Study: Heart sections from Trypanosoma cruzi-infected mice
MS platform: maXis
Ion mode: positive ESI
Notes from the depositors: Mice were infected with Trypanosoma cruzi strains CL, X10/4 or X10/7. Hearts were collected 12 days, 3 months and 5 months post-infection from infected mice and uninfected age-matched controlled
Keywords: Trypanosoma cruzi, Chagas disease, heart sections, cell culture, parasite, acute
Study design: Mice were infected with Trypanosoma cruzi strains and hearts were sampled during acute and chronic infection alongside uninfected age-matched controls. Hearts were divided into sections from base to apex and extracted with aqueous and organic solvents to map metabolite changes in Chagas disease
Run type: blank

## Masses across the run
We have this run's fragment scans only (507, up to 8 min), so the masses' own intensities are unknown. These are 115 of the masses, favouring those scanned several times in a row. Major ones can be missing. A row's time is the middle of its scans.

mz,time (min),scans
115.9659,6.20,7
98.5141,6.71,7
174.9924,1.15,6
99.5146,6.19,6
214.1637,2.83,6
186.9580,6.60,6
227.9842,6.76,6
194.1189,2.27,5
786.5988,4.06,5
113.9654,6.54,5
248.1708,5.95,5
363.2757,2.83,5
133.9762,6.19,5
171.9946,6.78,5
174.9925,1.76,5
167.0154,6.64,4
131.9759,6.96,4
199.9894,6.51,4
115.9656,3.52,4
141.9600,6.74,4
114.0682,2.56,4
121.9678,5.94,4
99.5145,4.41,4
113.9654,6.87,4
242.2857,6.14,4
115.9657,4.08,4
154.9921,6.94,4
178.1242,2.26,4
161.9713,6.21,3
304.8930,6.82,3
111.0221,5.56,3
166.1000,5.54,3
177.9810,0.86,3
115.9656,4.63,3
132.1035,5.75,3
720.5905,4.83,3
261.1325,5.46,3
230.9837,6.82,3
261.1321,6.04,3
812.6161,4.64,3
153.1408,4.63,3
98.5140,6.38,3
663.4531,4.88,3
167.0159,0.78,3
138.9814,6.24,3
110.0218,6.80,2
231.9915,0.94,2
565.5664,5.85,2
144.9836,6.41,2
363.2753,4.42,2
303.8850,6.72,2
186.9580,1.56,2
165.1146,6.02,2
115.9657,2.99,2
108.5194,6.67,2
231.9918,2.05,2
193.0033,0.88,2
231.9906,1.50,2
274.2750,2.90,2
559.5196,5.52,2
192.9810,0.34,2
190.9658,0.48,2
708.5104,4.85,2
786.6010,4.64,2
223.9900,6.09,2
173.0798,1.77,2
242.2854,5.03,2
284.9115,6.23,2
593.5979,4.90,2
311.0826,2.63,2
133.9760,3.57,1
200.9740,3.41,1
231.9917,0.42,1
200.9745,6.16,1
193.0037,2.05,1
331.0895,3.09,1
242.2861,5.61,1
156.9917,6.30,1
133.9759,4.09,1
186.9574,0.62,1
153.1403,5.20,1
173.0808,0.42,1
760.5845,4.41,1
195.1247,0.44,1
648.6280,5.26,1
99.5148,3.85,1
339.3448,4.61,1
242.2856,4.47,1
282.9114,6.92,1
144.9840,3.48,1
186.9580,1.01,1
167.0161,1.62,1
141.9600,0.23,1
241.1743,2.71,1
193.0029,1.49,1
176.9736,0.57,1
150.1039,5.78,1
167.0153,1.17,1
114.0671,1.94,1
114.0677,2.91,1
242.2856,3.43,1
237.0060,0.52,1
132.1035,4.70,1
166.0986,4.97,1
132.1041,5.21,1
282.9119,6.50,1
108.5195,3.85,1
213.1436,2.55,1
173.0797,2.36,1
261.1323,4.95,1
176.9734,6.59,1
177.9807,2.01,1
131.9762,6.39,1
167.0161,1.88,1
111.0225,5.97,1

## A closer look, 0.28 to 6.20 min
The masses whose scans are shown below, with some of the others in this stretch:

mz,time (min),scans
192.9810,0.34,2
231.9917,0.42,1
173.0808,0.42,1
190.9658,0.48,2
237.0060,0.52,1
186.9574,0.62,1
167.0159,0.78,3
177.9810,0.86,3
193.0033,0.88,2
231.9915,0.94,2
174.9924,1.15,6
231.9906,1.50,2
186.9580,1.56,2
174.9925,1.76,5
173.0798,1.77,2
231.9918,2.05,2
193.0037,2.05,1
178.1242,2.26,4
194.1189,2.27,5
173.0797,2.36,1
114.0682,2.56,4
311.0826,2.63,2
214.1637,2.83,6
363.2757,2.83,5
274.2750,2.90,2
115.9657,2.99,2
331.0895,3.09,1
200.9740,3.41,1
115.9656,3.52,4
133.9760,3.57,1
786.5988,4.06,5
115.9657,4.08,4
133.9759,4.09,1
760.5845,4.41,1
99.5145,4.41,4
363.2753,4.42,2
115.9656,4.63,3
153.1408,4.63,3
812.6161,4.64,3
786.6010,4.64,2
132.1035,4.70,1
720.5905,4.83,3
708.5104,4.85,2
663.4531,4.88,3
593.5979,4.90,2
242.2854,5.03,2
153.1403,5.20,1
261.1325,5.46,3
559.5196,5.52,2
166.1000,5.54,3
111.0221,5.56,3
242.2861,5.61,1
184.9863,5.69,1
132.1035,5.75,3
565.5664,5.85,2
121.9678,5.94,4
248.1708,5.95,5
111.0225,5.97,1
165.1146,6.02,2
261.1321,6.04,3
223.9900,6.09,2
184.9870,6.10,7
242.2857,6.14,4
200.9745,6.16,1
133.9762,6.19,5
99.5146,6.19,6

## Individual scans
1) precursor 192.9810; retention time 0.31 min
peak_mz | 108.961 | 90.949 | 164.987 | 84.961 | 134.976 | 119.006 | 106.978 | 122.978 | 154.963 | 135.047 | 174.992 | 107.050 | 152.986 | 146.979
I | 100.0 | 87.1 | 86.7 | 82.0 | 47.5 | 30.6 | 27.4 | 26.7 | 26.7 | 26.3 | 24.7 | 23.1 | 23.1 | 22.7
Likely inorganic or metal-containing ion. A better scan would help confirm this. Estimated probability 0.78.

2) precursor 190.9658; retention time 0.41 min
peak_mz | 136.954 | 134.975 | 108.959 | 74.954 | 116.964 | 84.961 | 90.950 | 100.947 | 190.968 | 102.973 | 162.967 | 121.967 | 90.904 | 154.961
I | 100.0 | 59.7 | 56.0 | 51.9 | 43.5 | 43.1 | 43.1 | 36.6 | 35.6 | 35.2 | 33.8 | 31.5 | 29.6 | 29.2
Likely inorganic or metal-containing ion. A better scan would help confirm this. Estimated probability 0.78.

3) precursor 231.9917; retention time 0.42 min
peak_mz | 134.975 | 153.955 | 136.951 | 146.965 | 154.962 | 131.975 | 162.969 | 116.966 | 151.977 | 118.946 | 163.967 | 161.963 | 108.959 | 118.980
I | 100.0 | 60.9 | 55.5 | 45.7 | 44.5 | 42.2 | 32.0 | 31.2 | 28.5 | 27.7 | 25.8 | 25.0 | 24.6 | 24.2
Likely inorganic or metal-containing ion. A better scan would help confirm this. Estimated probability 0.78.

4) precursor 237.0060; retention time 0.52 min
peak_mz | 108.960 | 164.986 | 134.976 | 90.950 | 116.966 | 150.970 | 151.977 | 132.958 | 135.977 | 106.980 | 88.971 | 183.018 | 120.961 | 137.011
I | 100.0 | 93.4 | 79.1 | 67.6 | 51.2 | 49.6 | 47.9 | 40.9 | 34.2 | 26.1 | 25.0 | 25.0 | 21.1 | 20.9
Not annotated.

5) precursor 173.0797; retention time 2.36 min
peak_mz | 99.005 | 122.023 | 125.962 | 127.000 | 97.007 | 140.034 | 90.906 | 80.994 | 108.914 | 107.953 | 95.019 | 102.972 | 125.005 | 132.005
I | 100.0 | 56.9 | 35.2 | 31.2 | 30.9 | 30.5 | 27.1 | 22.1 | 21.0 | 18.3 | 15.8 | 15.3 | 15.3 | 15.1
Tentative composition C8H13O4+. A better scan would help confirm this. Much of the strong signal is not assigned to this ion.

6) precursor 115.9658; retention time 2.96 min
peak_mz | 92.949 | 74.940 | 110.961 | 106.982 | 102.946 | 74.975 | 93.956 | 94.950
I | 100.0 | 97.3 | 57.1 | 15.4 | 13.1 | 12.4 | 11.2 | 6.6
Likely inorganic or metal-containing ion. Estimated probability 0.80.

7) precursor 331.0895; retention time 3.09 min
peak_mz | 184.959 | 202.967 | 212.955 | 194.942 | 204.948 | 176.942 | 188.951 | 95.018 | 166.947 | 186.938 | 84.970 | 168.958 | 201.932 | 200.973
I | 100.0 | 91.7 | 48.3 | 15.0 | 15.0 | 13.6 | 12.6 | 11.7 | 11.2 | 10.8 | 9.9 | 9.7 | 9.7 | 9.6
Likely iron adduct ion: FeC13H25NO3S+. A better scan would help confirm this. Estimated probability 0.78.

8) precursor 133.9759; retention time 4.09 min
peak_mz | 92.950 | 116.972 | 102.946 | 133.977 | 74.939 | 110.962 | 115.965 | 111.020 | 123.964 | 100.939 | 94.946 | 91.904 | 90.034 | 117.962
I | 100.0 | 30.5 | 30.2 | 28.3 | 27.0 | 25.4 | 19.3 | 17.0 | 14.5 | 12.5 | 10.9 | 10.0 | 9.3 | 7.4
Likely inorganic or metal-containing ion. Estimated probability 0.80.

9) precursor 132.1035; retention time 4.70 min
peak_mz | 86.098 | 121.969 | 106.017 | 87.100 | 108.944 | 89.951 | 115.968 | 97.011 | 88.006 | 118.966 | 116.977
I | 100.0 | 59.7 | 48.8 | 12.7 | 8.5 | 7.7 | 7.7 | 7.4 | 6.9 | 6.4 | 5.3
Neutral losses: CH2O2 to 86.098.

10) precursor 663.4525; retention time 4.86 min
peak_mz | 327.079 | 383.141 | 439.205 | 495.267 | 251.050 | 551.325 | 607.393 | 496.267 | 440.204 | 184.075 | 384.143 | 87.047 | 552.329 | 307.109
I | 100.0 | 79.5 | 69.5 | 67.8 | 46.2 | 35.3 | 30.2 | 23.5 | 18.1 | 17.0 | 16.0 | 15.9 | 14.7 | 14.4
[M+H]+ of C42H63O4P; probably Tris(2,4-di-tert-butylphenyl)phosphate, CC(C)(C)c1ccc(OP(=O)(Oc2ccc(C(C)(C)C)cc2C(C)(C)C)Oc2ccc(C(C)(C)C)cc2C(C)(C)C)c(C(C)(C)C)c1 or a near isomer. Estimated probability 0.73.
Assigned peaks: 607.393 = C38H56O4P+; 551.325 = C34H48O4P+; 495.267 = C30H40O4P+; 439.205 = C26H32O4P+; 383.141 = C22H24O4P+
Possible structures for C42H63O4P [M+H]+ (probability): 39% Tris(2,4-di-tert-butylphenyl)phosphate, CC(C)(C)c1ccc(OP(=O)(Oc2ccc(C(C)(C)C)cc2C(C)(C)C)Oc2ccc(C(C)(C)C)cc2C(C)(C)C)c(C(C)(C)C)c1; 3% tris(3,5-ditert-butylphenyl) phosphate, CC(C)(C)c1cc(OP(=O)(Oc2cc(C(C)(C)C)cc(C(C)(C)C)c2)Oc2cc(C(C)(C)C)cc(C(C)(C)C)c2)cc(C(C)(C)C)c1; 58% other

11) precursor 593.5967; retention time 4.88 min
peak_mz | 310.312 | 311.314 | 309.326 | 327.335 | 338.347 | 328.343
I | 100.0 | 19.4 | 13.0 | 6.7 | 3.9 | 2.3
Tentatively CCCCCCCCCCCCCCCCCC(=O)NCCNC(=O)CCCCCCCCCCCCCCCCC or a related isomer (C38H76N2O2, [M+H]+). Estimated probability 0.53. Likely class: Fatty Acyls.
Assigned peaks: 327.335 = C20H43N2O+; 310.312 = C20H40NO+; 309.326 = C20H41N2+

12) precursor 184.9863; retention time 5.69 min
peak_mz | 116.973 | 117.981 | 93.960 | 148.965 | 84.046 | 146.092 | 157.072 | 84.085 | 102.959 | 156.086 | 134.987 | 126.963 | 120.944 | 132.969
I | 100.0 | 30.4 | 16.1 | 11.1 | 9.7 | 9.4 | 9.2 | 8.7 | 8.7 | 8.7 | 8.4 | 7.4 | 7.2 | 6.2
Likely inorganic or metal-containing ion. A better scan would help confirm this. Estimated probability 0.78.

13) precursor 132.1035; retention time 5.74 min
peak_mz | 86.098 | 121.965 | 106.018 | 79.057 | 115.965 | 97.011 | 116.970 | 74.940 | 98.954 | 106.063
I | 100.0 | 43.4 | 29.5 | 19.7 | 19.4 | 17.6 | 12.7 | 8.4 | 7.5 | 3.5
Tentative composition C6H14NO2+. A better scan would help confirm this. Much of the strong signal is not assigned to this ion.

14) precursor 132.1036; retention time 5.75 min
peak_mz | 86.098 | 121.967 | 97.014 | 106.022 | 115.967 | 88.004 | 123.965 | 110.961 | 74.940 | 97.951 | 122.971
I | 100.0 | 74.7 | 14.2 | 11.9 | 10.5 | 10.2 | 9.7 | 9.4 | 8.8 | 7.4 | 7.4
Likely formula C6H13NO2 ([M+H]+, ion C6H14NO2+). Much of the strong signal is not assigned to this ion.

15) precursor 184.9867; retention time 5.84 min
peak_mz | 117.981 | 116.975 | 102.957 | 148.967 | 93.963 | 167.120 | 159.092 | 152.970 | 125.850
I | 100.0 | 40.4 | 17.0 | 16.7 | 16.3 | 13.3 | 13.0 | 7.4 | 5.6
Likely inorganic or metal-containing ion. A better scan would help confirm this. Estimated probability 0.78.

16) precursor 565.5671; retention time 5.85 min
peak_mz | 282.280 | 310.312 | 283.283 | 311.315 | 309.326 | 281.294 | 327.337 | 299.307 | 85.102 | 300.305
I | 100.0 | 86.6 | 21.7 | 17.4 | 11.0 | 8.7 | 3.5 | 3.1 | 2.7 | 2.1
[M+H]+ of C36H72N2O2; probably N-[2-(hexadecanoylamino)ethyl]octadecanamide, CCCCCCCCCCCCCCCCCC(=O)NCCNC(=O)CCCCCCCCCCCCCCC or a near isomer. Estimated probability 0.73.
Assigned peaks: 310.312 = C20H40NO+; 309.326 = C20H41N2+; 282.280 = C18H36NO+; 281.294 = C18H37N2+

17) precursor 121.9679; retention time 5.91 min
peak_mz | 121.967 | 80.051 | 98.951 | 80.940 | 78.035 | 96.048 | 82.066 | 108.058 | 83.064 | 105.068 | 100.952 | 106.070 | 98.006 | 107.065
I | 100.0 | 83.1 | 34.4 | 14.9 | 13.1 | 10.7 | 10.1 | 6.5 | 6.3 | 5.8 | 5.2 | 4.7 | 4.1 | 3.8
Likely iron adduct ion: FeC4H4N+. A better scan would help confirm this. Estimated probability 0.94.

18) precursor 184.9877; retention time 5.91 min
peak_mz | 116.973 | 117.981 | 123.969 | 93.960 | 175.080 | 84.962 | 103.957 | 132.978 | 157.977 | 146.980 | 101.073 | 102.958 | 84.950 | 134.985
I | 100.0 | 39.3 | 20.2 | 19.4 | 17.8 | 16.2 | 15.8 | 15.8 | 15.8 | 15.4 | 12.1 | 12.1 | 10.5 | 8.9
Likely inorganic or metal-containing ion. A better scan would help confirm this. Estimated probability 0.75.

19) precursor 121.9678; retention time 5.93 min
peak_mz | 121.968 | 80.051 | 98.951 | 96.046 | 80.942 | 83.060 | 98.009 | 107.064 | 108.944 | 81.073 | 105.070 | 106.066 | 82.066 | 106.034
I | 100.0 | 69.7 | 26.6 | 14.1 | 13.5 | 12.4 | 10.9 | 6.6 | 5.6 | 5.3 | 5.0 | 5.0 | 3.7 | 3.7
Likely iron adduct ion: FeC4H4N+. A better scan would help confirm this. Estimated probability 0.94.

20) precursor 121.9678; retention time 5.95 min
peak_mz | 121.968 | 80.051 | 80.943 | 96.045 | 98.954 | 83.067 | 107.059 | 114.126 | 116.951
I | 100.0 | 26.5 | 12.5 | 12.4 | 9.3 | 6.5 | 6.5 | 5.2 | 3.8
Likely iron adduct ion: FeC4H4N+. A better scan would help confirm this. Estimated probability 0.94.

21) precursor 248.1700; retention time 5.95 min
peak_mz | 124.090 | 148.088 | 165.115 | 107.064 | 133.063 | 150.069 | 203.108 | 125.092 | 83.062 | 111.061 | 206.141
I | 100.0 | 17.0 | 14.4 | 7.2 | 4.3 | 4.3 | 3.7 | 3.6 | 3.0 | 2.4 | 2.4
Ion formula C12H19N6+; adduct and structure open. The selected precursor is its M+1 isotope peak.

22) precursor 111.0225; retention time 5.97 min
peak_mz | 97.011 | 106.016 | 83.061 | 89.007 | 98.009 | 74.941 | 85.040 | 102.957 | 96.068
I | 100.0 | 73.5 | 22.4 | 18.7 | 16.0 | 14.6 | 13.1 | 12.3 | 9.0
Unknown.

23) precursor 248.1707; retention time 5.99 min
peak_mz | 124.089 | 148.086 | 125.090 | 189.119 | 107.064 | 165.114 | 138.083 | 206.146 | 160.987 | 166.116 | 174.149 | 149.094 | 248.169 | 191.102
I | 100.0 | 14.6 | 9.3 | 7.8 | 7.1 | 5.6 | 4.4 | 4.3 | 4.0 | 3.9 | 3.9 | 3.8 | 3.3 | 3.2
Tentative composition C12H19N6+. The selected precursor is its M+1 isotope peak.

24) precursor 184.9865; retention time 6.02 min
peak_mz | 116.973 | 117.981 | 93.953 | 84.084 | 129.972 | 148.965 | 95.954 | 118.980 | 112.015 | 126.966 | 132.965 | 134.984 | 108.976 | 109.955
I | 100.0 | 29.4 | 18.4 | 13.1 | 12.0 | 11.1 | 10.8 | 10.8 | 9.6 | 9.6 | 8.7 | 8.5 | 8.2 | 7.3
Likely inorganic or metal-containing ion. A better scan would help confirm this. Estimated probability 0.78.

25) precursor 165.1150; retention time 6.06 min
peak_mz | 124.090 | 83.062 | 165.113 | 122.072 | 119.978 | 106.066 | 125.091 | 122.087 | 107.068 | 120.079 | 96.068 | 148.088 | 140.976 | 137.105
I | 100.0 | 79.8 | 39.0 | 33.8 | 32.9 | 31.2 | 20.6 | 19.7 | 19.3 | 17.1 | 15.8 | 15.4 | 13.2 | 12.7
Tentative composition C8H13N4+. A better scan would help confirm this. Much of the strong signal is not assigned to this ion.

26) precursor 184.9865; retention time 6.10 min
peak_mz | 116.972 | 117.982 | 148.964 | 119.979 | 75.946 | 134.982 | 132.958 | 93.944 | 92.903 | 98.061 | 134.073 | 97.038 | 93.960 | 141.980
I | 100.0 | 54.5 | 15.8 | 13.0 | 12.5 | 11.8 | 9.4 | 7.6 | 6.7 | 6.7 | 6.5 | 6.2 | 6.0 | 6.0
Likely inorganic or metal-containing ion. A better scan would help confirm this. Estimated probability 0.78.

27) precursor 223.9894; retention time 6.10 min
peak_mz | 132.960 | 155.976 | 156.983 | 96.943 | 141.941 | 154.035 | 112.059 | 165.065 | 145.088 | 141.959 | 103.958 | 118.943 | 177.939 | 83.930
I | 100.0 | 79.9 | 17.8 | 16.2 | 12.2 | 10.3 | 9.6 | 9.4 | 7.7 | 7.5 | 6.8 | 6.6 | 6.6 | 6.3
Likely inorganic or metal-containing ion. A better scan would help confirm this. Estimated probability 0.78.

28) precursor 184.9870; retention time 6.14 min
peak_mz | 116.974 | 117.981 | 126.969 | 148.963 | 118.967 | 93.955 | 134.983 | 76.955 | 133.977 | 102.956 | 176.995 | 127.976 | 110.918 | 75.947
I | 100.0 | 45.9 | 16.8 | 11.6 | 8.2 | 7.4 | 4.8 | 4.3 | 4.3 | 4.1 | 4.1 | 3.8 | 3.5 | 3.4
Likely inorganic or metal-containing ion. A better scan would help confirm this. Estimated probability 0.78.

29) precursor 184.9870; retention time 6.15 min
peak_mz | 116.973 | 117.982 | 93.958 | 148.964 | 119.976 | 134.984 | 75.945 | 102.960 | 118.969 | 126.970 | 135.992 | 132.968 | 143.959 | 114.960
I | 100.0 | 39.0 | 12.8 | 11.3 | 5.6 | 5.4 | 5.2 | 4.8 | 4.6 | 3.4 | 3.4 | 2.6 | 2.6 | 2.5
Likely inorganic or metal-containing ion. Estimated probability 0.80.

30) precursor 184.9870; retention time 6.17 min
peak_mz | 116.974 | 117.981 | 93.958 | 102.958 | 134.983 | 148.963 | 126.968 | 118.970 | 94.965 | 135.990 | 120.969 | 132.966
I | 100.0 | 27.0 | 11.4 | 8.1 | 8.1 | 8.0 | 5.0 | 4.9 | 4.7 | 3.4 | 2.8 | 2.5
Likely inorganic or metal-containing ion. Estimated probability 0.80.

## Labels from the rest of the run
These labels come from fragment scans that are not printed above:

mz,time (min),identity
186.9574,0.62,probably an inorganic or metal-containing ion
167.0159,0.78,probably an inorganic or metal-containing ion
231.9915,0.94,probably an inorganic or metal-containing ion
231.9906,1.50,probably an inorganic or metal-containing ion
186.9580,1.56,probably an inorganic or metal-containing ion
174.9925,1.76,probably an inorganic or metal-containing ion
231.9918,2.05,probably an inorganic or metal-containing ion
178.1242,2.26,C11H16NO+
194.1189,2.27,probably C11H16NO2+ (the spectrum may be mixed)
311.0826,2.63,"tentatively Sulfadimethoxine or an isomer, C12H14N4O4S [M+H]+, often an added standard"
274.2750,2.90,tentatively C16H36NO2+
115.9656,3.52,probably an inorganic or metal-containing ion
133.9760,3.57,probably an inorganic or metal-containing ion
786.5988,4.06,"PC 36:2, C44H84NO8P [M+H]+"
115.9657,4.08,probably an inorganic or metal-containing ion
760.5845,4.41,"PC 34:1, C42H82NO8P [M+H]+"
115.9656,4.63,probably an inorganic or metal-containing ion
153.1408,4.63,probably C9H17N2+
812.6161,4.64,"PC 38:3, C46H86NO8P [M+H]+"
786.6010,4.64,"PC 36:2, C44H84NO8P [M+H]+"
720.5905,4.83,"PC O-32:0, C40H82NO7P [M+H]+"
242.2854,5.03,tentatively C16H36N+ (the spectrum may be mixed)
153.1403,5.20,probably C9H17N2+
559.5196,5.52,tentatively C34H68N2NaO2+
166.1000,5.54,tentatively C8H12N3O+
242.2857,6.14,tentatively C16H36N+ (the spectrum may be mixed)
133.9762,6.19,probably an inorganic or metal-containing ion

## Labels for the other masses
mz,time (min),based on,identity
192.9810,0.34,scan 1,probably an inorganic or metal-containing ion
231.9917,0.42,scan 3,probably an inorganic or metal-containing ion
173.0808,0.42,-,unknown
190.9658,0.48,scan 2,probably an inorganic or metal-containing ion
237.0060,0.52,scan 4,unknown
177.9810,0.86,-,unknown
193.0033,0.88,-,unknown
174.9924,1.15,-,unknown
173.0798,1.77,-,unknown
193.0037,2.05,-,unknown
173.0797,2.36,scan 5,tentatively C8H13O4+ (the spectrum may be mixed)
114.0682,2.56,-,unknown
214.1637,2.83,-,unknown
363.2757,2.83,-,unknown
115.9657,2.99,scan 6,probably an inorganic or metal-containing ion
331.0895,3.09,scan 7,probably an iron adduct ion
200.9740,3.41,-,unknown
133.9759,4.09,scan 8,probably an inorganic or metal-containing ion
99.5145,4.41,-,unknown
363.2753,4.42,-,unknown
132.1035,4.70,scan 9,unknown
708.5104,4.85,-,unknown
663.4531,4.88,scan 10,"likely Tris(2,4-di-tert-butylphenyl)phosphate or an isomer, C42H63O4P [M+H]+, usually a lab contaminant"
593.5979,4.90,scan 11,"tentatively CCCCCCCCCCCCCCCCCC(=O)NCCNC(=O)CCCCCCCCCCCCCCCCC or an isomer, C38H76N2O2 [M+H]+, usually a lab contaminant"
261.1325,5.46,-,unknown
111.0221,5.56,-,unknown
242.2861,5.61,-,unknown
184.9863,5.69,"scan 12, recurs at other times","probably an inorganic or metal-containing ion (perhaps background, or a peak's tail)"
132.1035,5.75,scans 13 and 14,probably C6H13NO2 [M+H]+ (the spectrum may be mixed)
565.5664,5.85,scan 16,"likely N-[2-(hexadecanoylamino)ethyl]octadecanamide or an isomer, C36H72N2O2 [M+H]+, usually a lab contaminant"
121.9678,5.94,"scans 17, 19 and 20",probably an iron adduct ion
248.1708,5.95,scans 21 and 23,perhaps an isotope peak of C12H19N6+
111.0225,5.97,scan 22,unknown
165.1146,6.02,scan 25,tentatively C8H13N4+ (the spectrum may be mixed)
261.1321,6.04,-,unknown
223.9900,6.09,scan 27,probably an inorganic or metal-containing ion
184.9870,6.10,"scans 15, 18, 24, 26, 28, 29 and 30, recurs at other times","probably an inorganic or metal-containing ion (perhaps background, or a peak's tail)"
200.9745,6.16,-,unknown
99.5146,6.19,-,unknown